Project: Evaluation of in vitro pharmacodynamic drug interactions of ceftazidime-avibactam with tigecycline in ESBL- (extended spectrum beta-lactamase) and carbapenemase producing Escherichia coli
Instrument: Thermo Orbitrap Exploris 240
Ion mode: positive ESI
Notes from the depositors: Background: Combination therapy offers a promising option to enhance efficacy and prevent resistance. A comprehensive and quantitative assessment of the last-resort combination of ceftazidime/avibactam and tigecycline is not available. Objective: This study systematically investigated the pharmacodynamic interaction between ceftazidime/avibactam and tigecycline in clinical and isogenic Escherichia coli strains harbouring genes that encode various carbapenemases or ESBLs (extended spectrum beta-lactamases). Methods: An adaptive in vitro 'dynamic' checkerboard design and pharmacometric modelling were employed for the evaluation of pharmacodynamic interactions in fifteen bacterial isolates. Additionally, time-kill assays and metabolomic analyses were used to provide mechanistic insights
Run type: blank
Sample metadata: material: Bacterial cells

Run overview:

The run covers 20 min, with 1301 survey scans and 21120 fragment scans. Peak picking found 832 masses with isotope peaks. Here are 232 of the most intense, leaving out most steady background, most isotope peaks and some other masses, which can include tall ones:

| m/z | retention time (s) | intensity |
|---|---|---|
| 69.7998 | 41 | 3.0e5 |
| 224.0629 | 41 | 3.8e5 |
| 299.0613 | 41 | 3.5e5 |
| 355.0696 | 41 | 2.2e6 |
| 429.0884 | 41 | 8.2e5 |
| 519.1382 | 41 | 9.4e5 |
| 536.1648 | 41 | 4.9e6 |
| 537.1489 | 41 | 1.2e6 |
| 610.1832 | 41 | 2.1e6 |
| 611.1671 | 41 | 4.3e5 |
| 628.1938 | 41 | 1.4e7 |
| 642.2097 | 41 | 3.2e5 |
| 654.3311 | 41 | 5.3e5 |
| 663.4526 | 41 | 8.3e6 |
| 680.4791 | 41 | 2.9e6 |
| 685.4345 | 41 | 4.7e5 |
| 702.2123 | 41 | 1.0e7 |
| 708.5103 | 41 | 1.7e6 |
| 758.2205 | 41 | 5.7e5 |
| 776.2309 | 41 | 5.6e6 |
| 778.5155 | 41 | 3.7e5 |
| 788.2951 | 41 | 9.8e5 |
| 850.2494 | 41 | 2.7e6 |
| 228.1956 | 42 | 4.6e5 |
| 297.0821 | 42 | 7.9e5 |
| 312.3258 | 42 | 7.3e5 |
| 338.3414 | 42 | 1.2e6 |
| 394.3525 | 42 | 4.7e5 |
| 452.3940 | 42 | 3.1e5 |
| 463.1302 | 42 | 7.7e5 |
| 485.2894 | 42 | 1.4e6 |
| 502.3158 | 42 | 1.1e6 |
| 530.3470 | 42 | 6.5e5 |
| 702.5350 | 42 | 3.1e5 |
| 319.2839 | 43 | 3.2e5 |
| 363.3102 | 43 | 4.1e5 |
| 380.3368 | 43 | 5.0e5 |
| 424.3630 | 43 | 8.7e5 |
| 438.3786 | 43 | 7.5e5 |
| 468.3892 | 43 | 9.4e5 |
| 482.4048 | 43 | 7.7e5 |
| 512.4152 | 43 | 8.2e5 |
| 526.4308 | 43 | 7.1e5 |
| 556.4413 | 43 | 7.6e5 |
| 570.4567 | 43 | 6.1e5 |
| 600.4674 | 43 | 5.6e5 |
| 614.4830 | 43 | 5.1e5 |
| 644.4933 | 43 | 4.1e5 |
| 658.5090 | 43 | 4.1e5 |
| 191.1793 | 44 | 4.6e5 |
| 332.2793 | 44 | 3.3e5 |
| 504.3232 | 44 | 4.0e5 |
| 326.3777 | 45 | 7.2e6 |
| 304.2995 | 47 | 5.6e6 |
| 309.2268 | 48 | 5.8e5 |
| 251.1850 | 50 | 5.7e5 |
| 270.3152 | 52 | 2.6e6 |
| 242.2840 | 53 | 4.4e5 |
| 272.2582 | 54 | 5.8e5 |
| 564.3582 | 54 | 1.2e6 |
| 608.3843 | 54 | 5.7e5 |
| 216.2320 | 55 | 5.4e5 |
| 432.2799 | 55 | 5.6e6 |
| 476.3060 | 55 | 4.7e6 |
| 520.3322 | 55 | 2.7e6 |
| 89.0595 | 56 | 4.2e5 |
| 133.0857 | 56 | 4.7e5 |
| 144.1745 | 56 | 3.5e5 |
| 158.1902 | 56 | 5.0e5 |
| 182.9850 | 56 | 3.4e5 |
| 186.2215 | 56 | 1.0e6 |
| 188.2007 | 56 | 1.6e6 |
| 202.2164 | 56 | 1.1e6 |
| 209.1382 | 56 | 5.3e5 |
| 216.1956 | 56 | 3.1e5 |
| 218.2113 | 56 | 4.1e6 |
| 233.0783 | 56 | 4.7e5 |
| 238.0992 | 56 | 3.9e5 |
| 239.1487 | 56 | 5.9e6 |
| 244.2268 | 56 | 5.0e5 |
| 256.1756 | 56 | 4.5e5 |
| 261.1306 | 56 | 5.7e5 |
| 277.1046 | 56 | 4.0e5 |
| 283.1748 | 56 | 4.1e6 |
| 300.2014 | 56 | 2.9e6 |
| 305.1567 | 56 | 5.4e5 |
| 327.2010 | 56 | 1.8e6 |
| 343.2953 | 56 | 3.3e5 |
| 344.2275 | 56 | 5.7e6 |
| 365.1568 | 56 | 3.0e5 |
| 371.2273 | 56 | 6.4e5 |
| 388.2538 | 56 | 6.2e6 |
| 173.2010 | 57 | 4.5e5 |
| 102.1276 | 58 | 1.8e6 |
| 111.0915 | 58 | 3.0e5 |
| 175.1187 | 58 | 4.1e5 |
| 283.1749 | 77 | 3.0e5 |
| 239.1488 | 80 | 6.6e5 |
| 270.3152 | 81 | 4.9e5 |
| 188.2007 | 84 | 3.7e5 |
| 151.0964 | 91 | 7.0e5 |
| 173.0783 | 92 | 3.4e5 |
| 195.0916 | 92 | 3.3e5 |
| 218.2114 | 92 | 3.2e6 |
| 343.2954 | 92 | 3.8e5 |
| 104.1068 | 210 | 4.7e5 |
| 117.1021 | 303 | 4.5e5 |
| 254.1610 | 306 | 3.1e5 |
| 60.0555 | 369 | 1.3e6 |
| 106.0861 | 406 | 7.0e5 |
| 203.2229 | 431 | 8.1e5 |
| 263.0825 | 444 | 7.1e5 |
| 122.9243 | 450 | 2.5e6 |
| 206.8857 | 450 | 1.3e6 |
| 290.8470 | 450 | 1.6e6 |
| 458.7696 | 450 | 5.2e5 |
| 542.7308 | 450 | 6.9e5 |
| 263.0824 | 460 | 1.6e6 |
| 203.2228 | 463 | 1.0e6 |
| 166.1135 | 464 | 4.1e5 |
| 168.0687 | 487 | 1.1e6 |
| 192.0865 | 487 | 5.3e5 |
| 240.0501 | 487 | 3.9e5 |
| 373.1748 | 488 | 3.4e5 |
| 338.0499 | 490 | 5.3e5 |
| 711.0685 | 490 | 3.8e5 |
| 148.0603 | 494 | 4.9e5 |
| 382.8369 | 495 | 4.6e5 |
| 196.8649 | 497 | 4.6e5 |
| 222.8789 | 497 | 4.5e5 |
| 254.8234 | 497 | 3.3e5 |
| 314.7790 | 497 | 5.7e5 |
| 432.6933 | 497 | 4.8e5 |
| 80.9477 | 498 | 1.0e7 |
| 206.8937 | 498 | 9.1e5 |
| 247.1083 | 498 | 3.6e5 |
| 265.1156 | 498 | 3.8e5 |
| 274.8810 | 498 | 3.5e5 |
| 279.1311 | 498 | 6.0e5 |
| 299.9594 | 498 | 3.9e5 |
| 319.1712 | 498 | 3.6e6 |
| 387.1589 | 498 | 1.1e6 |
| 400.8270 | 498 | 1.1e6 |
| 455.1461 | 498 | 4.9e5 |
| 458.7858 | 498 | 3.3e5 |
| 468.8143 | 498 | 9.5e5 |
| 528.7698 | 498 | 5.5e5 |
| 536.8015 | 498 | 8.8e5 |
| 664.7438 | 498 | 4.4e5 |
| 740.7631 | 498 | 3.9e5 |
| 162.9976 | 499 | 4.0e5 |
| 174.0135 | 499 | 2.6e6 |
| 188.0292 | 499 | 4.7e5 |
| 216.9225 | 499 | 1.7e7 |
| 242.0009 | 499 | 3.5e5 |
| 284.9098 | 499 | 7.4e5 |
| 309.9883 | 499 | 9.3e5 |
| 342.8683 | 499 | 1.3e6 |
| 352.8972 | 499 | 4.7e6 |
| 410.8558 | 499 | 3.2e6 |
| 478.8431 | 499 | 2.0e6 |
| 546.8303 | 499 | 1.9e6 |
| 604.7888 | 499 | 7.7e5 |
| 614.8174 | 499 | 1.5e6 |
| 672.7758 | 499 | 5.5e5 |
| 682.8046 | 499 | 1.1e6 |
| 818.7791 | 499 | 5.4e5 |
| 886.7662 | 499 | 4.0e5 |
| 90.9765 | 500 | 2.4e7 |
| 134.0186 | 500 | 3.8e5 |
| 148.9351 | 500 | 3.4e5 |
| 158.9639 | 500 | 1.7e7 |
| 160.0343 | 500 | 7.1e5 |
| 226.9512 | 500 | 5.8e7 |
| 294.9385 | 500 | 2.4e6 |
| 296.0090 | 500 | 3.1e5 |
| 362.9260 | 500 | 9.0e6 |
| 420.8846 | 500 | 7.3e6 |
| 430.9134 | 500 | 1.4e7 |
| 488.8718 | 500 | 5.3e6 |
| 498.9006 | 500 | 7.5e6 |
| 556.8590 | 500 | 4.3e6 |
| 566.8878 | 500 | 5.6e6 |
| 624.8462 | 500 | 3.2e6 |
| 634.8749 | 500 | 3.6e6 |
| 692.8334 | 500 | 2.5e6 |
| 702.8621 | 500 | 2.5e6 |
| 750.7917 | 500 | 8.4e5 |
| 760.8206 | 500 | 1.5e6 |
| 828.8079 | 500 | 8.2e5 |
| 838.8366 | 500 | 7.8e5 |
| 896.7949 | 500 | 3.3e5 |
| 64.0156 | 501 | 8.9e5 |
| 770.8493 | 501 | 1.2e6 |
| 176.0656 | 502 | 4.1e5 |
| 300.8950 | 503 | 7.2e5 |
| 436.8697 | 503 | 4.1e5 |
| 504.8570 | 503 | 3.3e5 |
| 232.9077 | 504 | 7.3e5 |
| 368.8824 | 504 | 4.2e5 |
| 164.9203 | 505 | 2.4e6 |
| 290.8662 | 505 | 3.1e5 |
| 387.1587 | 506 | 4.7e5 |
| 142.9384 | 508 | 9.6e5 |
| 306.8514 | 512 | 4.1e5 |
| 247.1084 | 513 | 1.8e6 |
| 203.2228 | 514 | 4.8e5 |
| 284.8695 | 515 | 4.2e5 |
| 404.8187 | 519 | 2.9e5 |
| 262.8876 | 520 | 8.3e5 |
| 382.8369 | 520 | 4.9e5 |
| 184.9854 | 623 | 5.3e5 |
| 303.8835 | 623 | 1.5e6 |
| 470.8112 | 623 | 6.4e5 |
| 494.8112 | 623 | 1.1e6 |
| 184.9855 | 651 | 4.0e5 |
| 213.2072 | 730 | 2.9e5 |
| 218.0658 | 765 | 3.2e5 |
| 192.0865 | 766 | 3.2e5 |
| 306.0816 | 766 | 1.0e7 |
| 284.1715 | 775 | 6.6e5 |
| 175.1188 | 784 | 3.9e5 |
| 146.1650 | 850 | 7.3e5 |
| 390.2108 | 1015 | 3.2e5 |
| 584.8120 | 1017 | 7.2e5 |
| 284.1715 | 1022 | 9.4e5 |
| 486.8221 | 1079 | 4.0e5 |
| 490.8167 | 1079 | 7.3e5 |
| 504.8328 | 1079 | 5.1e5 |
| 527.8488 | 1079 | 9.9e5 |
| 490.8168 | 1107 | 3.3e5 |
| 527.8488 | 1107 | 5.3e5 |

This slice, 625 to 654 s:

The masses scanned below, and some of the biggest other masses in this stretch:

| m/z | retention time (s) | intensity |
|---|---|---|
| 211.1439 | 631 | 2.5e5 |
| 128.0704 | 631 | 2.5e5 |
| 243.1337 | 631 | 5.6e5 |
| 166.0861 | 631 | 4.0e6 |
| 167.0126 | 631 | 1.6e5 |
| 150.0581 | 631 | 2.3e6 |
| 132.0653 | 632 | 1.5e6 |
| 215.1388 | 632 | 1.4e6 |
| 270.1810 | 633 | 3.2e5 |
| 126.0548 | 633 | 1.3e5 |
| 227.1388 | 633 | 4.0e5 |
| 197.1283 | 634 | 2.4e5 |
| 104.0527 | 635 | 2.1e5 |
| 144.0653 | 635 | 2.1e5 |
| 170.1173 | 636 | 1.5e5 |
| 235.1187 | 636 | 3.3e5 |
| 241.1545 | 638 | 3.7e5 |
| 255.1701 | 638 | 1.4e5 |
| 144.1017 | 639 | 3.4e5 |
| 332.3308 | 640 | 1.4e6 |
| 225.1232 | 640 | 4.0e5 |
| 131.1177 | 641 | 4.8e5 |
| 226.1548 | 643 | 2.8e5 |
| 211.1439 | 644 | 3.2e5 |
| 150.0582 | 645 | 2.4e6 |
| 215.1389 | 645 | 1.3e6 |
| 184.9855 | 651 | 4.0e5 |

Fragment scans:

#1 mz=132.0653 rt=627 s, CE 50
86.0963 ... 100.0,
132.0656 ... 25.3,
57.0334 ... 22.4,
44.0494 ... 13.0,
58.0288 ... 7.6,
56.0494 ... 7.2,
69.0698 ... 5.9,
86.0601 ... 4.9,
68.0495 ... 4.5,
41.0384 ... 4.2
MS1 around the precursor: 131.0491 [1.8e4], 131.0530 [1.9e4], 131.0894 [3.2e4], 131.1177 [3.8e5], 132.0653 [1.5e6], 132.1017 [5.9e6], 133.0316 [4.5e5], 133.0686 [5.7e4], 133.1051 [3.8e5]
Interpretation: Composition C5H10NO3+; not identified further. Some main peaks are unassigned, so the spectrum may be mixed. The spectrum may be mixed.

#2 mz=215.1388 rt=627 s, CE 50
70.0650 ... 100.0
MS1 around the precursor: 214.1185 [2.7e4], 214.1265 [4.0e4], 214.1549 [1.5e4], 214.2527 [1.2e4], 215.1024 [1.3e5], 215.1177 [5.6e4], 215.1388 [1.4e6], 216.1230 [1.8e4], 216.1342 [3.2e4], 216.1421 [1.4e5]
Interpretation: [M+H]+ of C10H18N2O3; probably H-Pro-Val-OH, CC(C)C(NC(=O)C1CCCN1)C(=O)O or a near isomer. Class: Carboxylic acids and derivatives.
Peak formulas, by exact mass: 70.0650 C4H8N+ (loss of C6H11NO3)

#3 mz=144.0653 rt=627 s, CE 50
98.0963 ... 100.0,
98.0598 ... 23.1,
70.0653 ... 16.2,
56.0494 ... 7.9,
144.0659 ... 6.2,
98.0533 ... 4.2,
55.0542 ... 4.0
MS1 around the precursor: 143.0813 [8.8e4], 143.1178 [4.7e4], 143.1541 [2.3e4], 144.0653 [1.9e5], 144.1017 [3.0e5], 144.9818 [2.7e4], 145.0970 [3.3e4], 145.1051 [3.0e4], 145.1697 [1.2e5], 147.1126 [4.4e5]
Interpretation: C6H10NO3+; most likely C6H9NO3 as [M+H]+. No structure assigned. Some main peaks are unassigned, so the spectrum may be mixed. The spectrum may be mixed.

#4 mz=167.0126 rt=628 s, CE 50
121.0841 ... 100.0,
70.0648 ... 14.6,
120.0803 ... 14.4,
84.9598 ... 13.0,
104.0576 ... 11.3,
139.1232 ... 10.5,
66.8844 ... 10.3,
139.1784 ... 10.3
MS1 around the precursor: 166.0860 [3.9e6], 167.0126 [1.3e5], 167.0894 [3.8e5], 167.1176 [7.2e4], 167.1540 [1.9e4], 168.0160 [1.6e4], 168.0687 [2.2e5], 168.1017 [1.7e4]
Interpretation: Formula: undetermined. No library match. The spectrum may be mixed.

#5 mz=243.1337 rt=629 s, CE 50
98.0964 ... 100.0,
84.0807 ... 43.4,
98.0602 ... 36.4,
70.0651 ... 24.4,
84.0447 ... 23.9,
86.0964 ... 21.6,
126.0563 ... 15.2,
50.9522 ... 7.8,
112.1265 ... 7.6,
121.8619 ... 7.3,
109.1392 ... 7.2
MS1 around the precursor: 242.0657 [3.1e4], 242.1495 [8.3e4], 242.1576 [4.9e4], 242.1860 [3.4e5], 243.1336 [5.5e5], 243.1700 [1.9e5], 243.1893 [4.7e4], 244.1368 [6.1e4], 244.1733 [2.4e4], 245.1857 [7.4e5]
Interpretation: Composition C11H19N2O4+; not identified further.
Peak formulas, by exact mass: 70.0651 C4H8N+ (loss of C7H11NO4) | 84.0447 C4H6NO+ (loss of C7H13NO3) | 84.0807 C5H10N+ (loss of C6H9NO4) | 86.0964 C5H12N+ (loss of C6H7NO4) | 98.0602 C5H8NO+ (loss of C6H11NO3) | 98.0964 C6H12N+ (loss of C5H7NO4)

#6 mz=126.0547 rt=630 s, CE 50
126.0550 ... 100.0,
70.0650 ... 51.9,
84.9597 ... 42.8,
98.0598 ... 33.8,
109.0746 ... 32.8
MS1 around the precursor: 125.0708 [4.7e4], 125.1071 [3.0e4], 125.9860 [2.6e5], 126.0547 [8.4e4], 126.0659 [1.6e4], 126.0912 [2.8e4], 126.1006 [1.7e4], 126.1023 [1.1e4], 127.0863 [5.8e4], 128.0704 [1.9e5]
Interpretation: Composition C6H8NO2+; not identified further.
Peak formulas, by exact mass: 70.0650 C4H8N+ (loss of C2O2) | 98.0598 C5H8NO+ (loss of CO) | 126.0550 precursor

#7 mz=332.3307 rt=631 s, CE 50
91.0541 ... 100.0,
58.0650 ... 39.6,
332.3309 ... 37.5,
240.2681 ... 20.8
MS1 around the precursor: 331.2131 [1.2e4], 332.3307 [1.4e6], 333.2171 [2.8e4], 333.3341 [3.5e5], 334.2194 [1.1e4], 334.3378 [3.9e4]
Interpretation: [M]+ of C23H42N: Benzyl-dimethyl-tetradecylammonium, CCCCCCCCCCCCCC[N+](C)(C)Cc1ccccc1, or an isomer much like it. Class: Benzene and substituted derivatives.
Peak formulas, by exact mass: 58.0650 C3H8N+ | 91.0541 C7H7+ | 240.2681 C16H34N+ (loss of C7H8) | 332.3309 precursor

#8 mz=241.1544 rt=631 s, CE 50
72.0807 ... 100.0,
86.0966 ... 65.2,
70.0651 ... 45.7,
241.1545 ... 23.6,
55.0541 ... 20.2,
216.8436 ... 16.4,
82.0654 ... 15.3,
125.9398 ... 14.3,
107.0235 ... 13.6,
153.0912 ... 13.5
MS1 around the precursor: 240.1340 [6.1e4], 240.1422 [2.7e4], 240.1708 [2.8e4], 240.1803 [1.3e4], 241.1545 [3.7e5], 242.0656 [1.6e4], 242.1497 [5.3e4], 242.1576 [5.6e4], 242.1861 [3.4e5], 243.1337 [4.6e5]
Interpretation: Composition C12H21N2O3+; not identified further. Class: Carboxylic acids and derivatives.
Peak formulas, by exact mass: 55.0541 C4H7+ (loss of C8H14N2O3) | 70.0651 C4H8N+ (loss of C8H13NO3) | 72.0807 C4H10N+ (loss of C8H11NO3) | 82.0654 C5H8N+ (loss of C7H13NO3) | 86.0966 C5H12N+ (loss of C7H9NO3) | 107.0235 C5H3N2O+ | 153.0912 C9H13O2+ (loss of C3H8N2O) | 241.1545 precursor

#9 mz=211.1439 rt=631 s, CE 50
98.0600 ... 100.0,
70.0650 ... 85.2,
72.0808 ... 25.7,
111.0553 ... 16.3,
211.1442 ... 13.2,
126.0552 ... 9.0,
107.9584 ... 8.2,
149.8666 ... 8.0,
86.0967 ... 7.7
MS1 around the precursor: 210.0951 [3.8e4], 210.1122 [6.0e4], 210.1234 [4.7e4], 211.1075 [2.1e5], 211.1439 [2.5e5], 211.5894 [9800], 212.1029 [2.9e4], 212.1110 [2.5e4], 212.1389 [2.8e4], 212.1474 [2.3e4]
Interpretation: Composition C11H19N2O2+; not identified further. Class: Carboxylic acids and derivatives.
Peak formulas, by exact mass: 70.0650 C4H8N+ (loss of C7H11NO2) | 72.0808 C4H10N+ (loss of C7H9NO2) | 86.0967 C5H12N+ (loss of C6H7NO2) | 98.0600 C5H8NO+ (loss of C6H11NO) | 111.0553 C5H7N2O+ (loss of C6H12O) | 126.0552 C6H8NO2+ (loss of C5H11N) | 211.1442 precursor

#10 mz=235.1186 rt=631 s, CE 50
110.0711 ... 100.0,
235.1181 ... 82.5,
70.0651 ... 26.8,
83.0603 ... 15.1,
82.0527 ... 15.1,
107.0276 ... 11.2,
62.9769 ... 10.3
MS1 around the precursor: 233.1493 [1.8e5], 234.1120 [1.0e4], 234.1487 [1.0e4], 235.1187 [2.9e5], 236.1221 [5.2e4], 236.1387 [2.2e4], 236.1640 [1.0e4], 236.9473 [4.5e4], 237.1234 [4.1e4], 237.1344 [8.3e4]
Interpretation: Composition C11H15N4O2+; not identified further. Class: Carboxylic acids and derivatives.
Peak formulas, by exact mass: 70.0651 C4H8N+ (loss of C7H7N3O2) | 83.0603 C4H7N2+ (loss of C7H8N2O2) | 110.0711 C5H8N3+ (loss of C6H7NO2) | 235.1181 precursor

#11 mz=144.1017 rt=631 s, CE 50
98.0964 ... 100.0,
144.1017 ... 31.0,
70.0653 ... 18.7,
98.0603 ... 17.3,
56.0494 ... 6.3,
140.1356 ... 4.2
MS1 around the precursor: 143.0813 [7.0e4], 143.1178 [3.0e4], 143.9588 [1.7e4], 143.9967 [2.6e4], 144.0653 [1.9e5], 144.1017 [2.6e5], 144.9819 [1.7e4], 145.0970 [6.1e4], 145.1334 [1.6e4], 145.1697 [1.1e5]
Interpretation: Composition C7H14NO2+; not identified further.
Peak formulas, by exact mass: 56.0494 C3H6N+ (loss of C4H8O2) | 70.0653 C4H8N+ (loss of C3H6O2) | 98.0603 C5H8NO+ (loss of C2H6O) | 98.0964 C6H12N+ (loss of CH2O2) | 144.1017 precursor

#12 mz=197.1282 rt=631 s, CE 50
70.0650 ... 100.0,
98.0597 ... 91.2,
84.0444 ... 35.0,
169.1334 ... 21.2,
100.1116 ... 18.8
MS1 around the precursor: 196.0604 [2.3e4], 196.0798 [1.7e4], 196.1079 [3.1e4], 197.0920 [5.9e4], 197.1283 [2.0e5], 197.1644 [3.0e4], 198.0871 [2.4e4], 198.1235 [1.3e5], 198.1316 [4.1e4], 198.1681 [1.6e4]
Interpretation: Composition C10H17N2O2+; not identified further.
Peak formulas, by exact mass: 70.0650 C4H8N+ (loss of C6H9NO2) | 84.0444 C4H6NO+ (loss of C6H11NO) | 98.0597 C5H8NO+ (loss of C5H9NO) | 100.1116 C6H14N+ (loss of C4H3NO2) | 169.1334 C9H17N2O+ (loss of CO)

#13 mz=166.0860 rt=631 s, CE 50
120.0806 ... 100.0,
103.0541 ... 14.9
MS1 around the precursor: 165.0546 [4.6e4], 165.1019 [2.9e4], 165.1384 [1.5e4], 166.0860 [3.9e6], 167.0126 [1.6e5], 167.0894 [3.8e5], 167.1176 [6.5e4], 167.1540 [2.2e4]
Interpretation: [M+H]+ of Phenylalanine (C9H11NO2); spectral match. c1ccccc1CC(N)C(=O)O. (Organic acids and derivatives > Carboxylic acids and derivatives).
Peak formulas, by exact mass: 103.0541 C8H7+ (loss of CH5NO2) | 120.0806 C8H10N+ (loss of CH2O2)

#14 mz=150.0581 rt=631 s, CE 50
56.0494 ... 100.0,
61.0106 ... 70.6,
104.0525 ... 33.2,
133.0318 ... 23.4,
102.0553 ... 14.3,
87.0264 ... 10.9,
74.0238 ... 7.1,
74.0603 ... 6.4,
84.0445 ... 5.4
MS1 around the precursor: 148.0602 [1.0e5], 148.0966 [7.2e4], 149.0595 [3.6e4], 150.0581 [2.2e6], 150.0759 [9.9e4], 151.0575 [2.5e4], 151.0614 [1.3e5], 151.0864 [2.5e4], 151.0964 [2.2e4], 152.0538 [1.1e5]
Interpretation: [M+H]+ of Methionine (C5H11NO2S); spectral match. CSCCC(N)C(=O)O. Class: Organic acids and derivatives > Carboxylic acids and derivatives.
Peak formulas, by exact mass: 56.0494 C3H6N+ (loss of C2H6O2S) | 61.0106 C2H5S+ (loss of C3H7NO2) | 74.0238 C2H4NO2+ (loss of C3H8S) | 74.0603 C3H8NO+ (loss of C2H4OS) | 84.0445 C4H6NO+ | 87.0264 C4H7S+ (loss of CH5NO2) | 102.0553 C4H8NO2+ (loss of CH4S) | 104.0525 C4H10NS+ (loss of CH2O2) | 133.0318 C5H9O2S+ (loss of NH3)

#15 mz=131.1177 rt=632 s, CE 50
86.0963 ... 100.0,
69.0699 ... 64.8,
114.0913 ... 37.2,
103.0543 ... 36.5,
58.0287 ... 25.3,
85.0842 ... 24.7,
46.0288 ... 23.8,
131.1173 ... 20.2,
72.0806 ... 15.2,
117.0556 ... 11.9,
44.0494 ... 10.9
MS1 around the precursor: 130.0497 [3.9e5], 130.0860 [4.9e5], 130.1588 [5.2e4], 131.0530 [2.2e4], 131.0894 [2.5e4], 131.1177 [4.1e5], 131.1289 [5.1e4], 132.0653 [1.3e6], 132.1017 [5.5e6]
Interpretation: C6H15N2O+; most likely C6H14N2O as [M+H]+. No structure assigned. Class: Carboxylic acids and derivatives.
Peak formulas, by exact mass: 44.0494 C2H6N+ (loss of C4H9NO) | 46.0288 CH4NO+ (loss of C5H11N) | 58.0287 C2H4NO+ (loss of C4H11N) | 69.0699 C5H9+ (loss of CH6N2O) | 72.0806 C4H10N+ (loss of C2H5NO) | 86.0963 C5H12N+ (loss of CH3NO) | 114.0913 C6H12NO+ (loss of NH3) | 131.1173 precursor
Chance of each structure for C6H14N2O [M+H]+: N-(5-aminopentyl)formamide, NCCCCCNC=O 0.45 | none of these 0.55

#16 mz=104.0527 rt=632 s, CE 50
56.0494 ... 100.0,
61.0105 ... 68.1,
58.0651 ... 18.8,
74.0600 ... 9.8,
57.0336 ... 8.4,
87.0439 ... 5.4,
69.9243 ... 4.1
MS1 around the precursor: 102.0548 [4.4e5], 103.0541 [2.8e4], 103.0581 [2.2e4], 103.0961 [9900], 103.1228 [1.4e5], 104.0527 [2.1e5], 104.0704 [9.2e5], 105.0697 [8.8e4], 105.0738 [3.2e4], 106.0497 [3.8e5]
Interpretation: Composition C4H10NS+; not identified further. May be an in-source fragment.
Peak formulas, by exact mass: 56.0494 C3H6N+ (loss of CH4S) | 58.0651 C3H8N+ (loss of CH2S) | 61.0105 C2H5S+ (loss of C2H5N)

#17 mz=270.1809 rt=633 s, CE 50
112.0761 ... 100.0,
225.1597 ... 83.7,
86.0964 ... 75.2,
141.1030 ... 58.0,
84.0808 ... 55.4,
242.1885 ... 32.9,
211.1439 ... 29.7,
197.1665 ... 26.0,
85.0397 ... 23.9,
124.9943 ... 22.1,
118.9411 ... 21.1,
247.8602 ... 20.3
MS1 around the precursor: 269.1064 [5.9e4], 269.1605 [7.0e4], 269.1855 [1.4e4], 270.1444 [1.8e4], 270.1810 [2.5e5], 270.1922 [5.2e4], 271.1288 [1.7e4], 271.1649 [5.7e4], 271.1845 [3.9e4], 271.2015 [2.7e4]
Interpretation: Composition C13H24N3O3+; not identified further. Class: Carboxylic acids and derivatives.
Peak formulas, by exact mass: 84.0808 C5H10N+ (loss of C8H14N2O3) | 85.0397 C3H5N2O+ (loss of C10H19NO2) | 86.0964 C5H12N+ (loss of C8H12N2O3) | 112.0761 C6H10NO+ (loss of C7H14N2O2) | 141.1030 C7H13N2O+ (loss of C6H11NO2) | 211.1439 C11H19N2O2+ (loss of C2H5NO) | 225.1597 C12H21N2O2+ (loss of CH3NO)

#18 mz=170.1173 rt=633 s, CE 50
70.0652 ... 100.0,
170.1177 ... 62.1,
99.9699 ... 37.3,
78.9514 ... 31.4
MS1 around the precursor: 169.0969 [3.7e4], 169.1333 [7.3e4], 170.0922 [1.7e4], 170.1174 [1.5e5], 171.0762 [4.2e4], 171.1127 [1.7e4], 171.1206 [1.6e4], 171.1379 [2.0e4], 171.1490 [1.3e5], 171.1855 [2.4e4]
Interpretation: Composition C9H16NO2+; not identified further.
Peak formulas, by exact mass: 70.0652 C4H8N+ (loss of C5H8O2) | 170.1177 precursor

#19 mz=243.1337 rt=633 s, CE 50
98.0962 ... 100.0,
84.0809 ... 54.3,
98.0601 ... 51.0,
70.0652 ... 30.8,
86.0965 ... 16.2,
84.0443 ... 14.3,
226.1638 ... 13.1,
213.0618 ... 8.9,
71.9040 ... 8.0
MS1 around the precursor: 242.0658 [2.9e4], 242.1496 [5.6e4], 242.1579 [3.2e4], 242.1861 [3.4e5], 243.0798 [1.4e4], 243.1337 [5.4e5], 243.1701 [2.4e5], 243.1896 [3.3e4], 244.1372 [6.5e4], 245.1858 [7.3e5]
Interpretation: Composition C11H19N2O4+; not identified further.
Peak formulas, by exact mass: 70.0652 C4H8N+ (loss of C7H11NO4) | 84.0443 C4H6NO+ (loss of C7H13NO3) | 84.0809 C5H10N+ (loss of C6H9NO4) | 86.0965 C5H12N+ (loss of C6H7NO4) | 98.0601 C5H8NO+ (loss of C6H11NO3) | 98.0962 C6H12N+ (loss of C5H7NO4)

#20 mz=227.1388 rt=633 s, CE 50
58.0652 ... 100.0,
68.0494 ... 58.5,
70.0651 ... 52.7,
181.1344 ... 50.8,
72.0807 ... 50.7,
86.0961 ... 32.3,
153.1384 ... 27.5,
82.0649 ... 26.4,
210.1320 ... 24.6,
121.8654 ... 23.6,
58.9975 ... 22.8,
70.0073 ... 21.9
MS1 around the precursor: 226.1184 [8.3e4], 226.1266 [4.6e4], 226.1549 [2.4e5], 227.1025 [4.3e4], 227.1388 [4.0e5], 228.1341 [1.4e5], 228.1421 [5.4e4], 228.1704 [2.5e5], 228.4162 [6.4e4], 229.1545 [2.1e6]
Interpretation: C11H19N2O3+; most likely C11H18N2O3 as [M+H]+. No structure assigned. Class: Carboxylic acids and derivatives.
Peak formulas, by exact mass: 58.0652 C3H8N+ (loss of C8H11NO3) | 68.0494 C4H6N+ (loss of C7H13NO3) | 70.0651 C4H8N+ (loss of C7H11NO3) | 72.0807 C4H10N+ (loss of C7H9NO3) | 82.0649 C5H8N+ (loss of C6H11NO3) | 86.0961 C5H12N+ (loss of C6H7NO3) | 153.1384 C9H17N2+ (loss of C2H2O3) | 181.1344 C10H17N2O+ (loss of CH2O2)
Chance of each structure for C11H18N2O3 [M+H]+: cyclo(L-Leu-L-4-Hyp), CC(C)CC1NC(=O)C2CC(O)CN2C1=O 0.12 | CC(C)CC1NC(=O)C2C(O)CCN2C1=O 0.10 | CCC(C)C1NC(=O)C2C(O)CCN2C1=O 0.07 | CCC(C)C1NC(=O)C2CCC(O)N2C1=O 0.04 | Staphyloamide A, CCC(C)C1NC(=O)C2(O)CCCN2C1=O 0.04 | none of these 0.63

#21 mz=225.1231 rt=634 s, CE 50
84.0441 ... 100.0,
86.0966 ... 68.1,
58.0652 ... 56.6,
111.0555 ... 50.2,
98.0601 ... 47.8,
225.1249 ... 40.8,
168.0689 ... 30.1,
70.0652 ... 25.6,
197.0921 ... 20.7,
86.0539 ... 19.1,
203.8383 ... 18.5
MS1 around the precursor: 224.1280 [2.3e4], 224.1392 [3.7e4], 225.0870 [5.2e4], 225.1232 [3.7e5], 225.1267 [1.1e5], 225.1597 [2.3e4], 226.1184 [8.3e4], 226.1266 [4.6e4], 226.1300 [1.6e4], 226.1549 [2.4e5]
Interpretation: Composition C11H17N2O3+; not identified further.
Peak formulas, by exact mass: 58.0652 C3H8N+ (loss of C8H9NO3) | 70.0652 C4H8N+ (loss of C7H9NO3) | 84.0441 C4H6NO+ (loss of C7H11NO2) | 86.0966 C5H12N+ (loss of C6H5NO3) | 98.0601 C5H8NO+ (loss of C6H9NO2) | 111.0555 C5H7N2O+ (loss of C6H10O2) | 197.0921 C9H13N2O3+ (loss of C2H4) | 225.1249 precursor

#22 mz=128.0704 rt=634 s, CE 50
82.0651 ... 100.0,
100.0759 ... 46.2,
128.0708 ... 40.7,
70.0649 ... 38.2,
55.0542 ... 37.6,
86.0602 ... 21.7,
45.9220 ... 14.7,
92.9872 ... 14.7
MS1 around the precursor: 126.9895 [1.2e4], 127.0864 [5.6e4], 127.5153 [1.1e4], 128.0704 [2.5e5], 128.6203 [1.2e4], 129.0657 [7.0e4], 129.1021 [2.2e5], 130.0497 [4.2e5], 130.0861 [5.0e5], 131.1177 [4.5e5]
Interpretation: Composition C6H10NO2+; not identified further.
Peak formulas, by exact mass: 55.0542 C4H7+ (loss of C2H3NO2) | 70.0649 C4H8N+ (loss of C2H2O2) | 82.0651 C5H8N+ (loss of CH2O2) | 86.0602 C4H8NO+ (loss of C2H2O) | 100.0759 C5H10NO+ (loss of CO) | 128.0708 precursor

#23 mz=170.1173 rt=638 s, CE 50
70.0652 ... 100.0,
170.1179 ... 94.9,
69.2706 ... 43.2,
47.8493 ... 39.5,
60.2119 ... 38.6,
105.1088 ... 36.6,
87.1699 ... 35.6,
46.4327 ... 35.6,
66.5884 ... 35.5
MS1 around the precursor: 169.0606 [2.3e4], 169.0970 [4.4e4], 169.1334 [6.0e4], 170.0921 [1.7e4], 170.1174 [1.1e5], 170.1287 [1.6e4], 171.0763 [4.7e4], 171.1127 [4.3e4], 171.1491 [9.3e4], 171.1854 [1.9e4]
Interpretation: Composition C9H16NO2+; not identified further. A better scan would help confirm this. Some main peaks are unassigned, so the spectrum may be mixed.

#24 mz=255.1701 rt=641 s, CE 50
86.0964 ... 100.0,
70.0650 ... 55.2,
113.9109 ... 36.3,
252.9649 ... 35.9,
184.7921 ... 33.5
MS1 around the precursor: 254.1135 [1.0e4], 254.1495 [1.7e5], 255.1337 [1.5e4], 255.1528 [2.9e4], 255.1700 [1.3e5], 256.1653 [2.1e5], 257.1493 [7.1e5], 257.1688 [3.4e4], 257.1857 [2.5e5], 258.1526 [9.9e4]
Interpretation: Ion formula probably C13H23N2O3+.
Peak formulas, by exact mass: 70.0650 C4H8N+ (loss of C9H15NO3) | 86.0964 C5H12N+ (loss of C8H11NO3)

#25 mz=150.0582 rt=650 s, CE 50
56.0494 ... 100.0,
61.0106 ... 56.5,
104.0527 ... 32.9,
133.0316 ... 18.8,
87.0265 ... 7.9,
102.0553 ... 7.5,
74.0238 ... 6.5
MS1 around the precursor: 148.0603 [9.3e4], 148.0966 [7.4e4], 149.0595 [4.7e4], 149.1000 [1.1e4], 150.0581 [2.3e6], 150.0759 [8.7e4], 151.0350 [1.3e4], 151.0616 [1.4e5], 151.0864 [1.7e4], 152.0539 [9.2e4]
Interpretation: Neutral formula C5H11NO2S ([M+H]+); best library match Methionine, SMILES CSCCC(N)C(=O)O. Compound class: Organic acids and derivatives > Carboxylic acids and derivatives.
Peak formulas, by exact mass: 56.0494 C3H6N+ (loss of C2H6O2S) | 61.0106 C2H5S+ (loss of C3H7NO2) | 74.0238 C2H4NO2+ (loss of C3H8S) | 87.0265 C4H7S+ (loss of CH5NO2) | 102.0553 C4H8NO2+ (loss of CH4S) | 104.0527 C4H10NS+ (loss of CH2O2) | 133.0316 C5H9O2S+ (loss of NH3)

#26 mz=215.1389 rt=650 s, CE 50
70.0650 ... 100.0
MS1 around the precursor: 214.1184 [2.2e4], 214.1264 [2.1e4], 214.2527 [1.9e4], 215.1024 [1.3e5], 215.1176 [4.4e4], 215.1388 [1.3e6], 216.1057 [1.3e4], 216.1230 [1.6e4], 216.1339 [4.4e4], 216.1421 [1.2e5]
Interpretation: C10H19N2O3+; most likely C10H18N2O3 as [M+H]+. No structure assigned. Class: Carboxylic acids and derivatives.
Peak formulas, by exact mass: 70.0650 C4H8N+ (loss of C6H11NO3)
Chance of each structure for C10H18N2O3 [M+H]+: H-Pro-Val-OH, CC(C)C(NC(=O)C1CCCN1)C(=O)O 0.23 | Valylproline, CC(C)C(N)C(=O)N1CCCC1C(=O)O 0.03 | none of these 0.74

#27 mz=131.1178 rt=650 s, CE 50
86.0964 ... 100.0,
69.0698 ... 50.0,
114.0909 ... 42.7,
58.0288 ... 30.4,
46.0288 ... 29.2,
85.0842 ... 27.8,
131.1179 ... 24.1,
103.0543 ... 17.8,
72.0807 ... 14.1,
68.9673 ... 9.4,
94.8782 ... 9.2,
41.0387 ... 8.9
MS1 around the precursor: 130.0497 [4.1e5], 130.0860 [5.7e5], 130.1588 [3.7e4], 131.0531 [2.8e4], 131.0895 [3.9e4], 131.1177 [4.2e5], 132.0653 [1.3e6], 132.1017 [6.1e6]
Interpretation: C6H15N2O+; most likely C6H14N2O as [M+H]+. No structure assigned. Class: Carboxylic acids and derivatives.
Peak formulas, by exact mass: 41.0387 C3H5+ (loss of C3H10N2O) | 46.0288 CH4NO+ (loss of C5H11N) | 58.0288 C2H4NO+ (loss of C4H11N) | 69.0698 C5H9+ (loss of CH6N2O) | 72.0807 C4H10N+ (loss of C2H5NO) | 86.0964 C5H12N+ (loss of CH3NO) | 114.0909 C6H12NO+ (loss of NH3) | 131.1179 precursor
Chance of each structure for C6H14N2O [M+H]+: N-(5-aminopentyl)formamide, NCCCCCNC=O 0.45 | none of these 0.55

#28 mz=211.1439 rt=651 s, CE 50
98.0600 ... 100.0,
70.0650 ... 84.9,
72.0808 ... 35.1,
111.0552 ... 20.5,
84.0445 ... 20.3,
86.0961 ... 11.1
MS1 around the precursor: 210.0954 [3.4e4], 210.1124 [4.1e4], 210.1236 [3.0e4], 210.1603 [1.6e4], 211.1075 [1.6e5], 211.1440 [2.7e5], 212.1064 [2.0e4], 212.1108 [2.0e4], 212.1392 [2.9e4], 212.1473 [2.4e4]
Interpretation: Composition C11H19N2O2+; not identified further. Class: Carboxylic acids and derivatives.
Peak formulas, by exact mass: 70.0650 C4H8N+ (loss of C7H11NO2) | 72.0808 C4H10N+ (loss of C7H9NO2) | 84.0445 C4H6NO+ (loss of C7H13NO) | 86.0961 C5H12N+ (loss of C6H7NO2) | 98.0600 C5H8NO+ (loss of C6H11NO) | 111.0552 C5H7N2O+ (loss of C6H12O)

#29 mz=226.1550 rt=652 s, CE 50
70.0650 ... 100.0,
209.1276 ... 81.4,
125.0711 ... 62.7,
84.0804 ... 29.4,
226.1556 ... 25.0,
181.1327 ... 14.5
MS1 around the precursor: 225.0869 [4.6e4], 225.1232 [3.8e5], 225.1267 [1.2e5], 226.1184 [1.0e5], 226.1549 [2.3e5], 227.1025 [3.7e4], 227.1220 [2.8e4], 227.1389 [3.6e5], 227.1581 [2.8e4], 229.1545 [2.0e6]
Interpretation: Composition C11H20N3O2+; not identified further. Class: Carboxylic acids and derivatives.
Peak formulas, by exact mass: 70.0650 C4H8N+ (loss of C7H12N2O2) | 84.0804 C5H10N+ (loss of C6H10N2O2) | 125.0711 C6H9N2O+ (loss of C5H11NO) | 181.1327 C10H17N2O+ (loss of CH3NO) | 209.1276 C11H17N2O2+ (loss of NH3) | 226.1556 precursor

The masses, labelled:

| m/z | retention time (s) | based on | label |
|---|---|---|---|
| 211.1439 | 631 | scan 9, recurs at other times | C11H19N2O2+ (perhaps background, or a peak's tail) |
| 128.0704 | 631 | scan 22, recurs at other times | C6H10NO2+ (perhaps background, or a peak's tail) |
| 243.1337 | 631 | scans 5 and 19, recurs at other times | C11H19N2O4+ (perhaps background, or a peak's tail) |
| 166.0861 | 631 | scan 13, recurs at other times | putatively Phenylalanine, C9H11NO2 [M+H]+ (perhaps background, or a peak's tail) |
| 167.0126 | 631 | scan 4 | not assigned |
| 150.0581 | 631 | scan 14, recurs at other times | putatively Methionine, C5H11NO2S [M+H]+ (perhaps background, or a peak's tail) |
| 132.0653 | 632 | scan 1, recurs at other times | probably C5H10NO3+ (the spectrum may be mixed) (perhaps background, or a peak's tail) |
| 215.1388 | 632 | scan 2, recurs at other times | likely H-Pro-Val-OH or an isomer, C10H18N2O3 [M+H]+ (perhaps background, or a peak's tail) |
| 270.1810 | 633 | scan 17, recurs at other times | C13H24N3O3+ (perhaps background, or a peak's tail) |
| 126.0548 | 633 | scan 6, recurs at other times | C6H8NO2+ (perhaps background, or a peak's tail) |
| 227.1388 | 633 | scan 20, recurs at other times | probably C11H18N2O3 [M+H]+ (perhaps background, or a peak's tail) |
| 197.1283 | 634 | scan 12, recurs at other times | C10H17N2O2+ (perhaps background, or a peak's tail) |
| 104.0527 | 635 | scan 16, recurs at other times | C4H10NS+ (perhaps background, or a peak's tail) |
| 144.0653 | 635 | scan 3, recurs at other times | probably C6H9NO3 [M+H]+ (the spectrum may be mixed) (perhaps background, or a peak's tail) |
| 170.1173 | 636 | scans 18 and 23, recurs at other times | C9H16NO2+ (perhaps background, or a peak's tail) |
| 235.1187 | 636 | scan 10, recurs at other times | C11H15N4O2+ (perhaps background, or a peak's tail) |
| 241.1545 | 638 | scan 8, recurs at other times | C12H21N2O3+ (perhaps background, or a peak's tail) |
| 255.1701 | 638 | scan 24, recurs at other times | tentatively C13H23N2O3+ (perhaps background, or a peak's tail) |
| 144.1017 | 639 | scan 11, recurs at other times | C7H14NO2+ (perhaps background, or a peak's tail) |
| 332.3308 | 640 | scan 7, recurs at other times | Benzyl-dimethyl-tetradecylammonium or an isomer, C23H42N [M]+, usually a lab contaminant (perhaps background, or a peak's tail) |
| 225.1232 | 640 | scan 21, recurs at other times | C11H17N2O3+ (perhaps background, or a peak's tail) |
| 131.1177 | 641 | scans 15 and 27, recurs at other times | probably C6H14N2O [M+H]+ (perhaps background, or a peak's tail) |
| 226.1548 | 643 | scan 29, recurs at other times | C11H20N3O2+ (perhaps background, or a peak's tail) |
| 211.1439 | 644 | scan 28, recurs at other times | C11H19N2O2+ (perhaps background, or a peak's tail) |
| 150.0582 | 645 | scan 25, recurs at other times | putatively Methionine, C5H11NO2S [M+H]+ (perhaps background, or a peak's tail) |
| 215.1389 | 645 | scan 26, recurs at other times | probably C10H18N2O3 [M+H]+ (perhaps background, or a peak's tail) |
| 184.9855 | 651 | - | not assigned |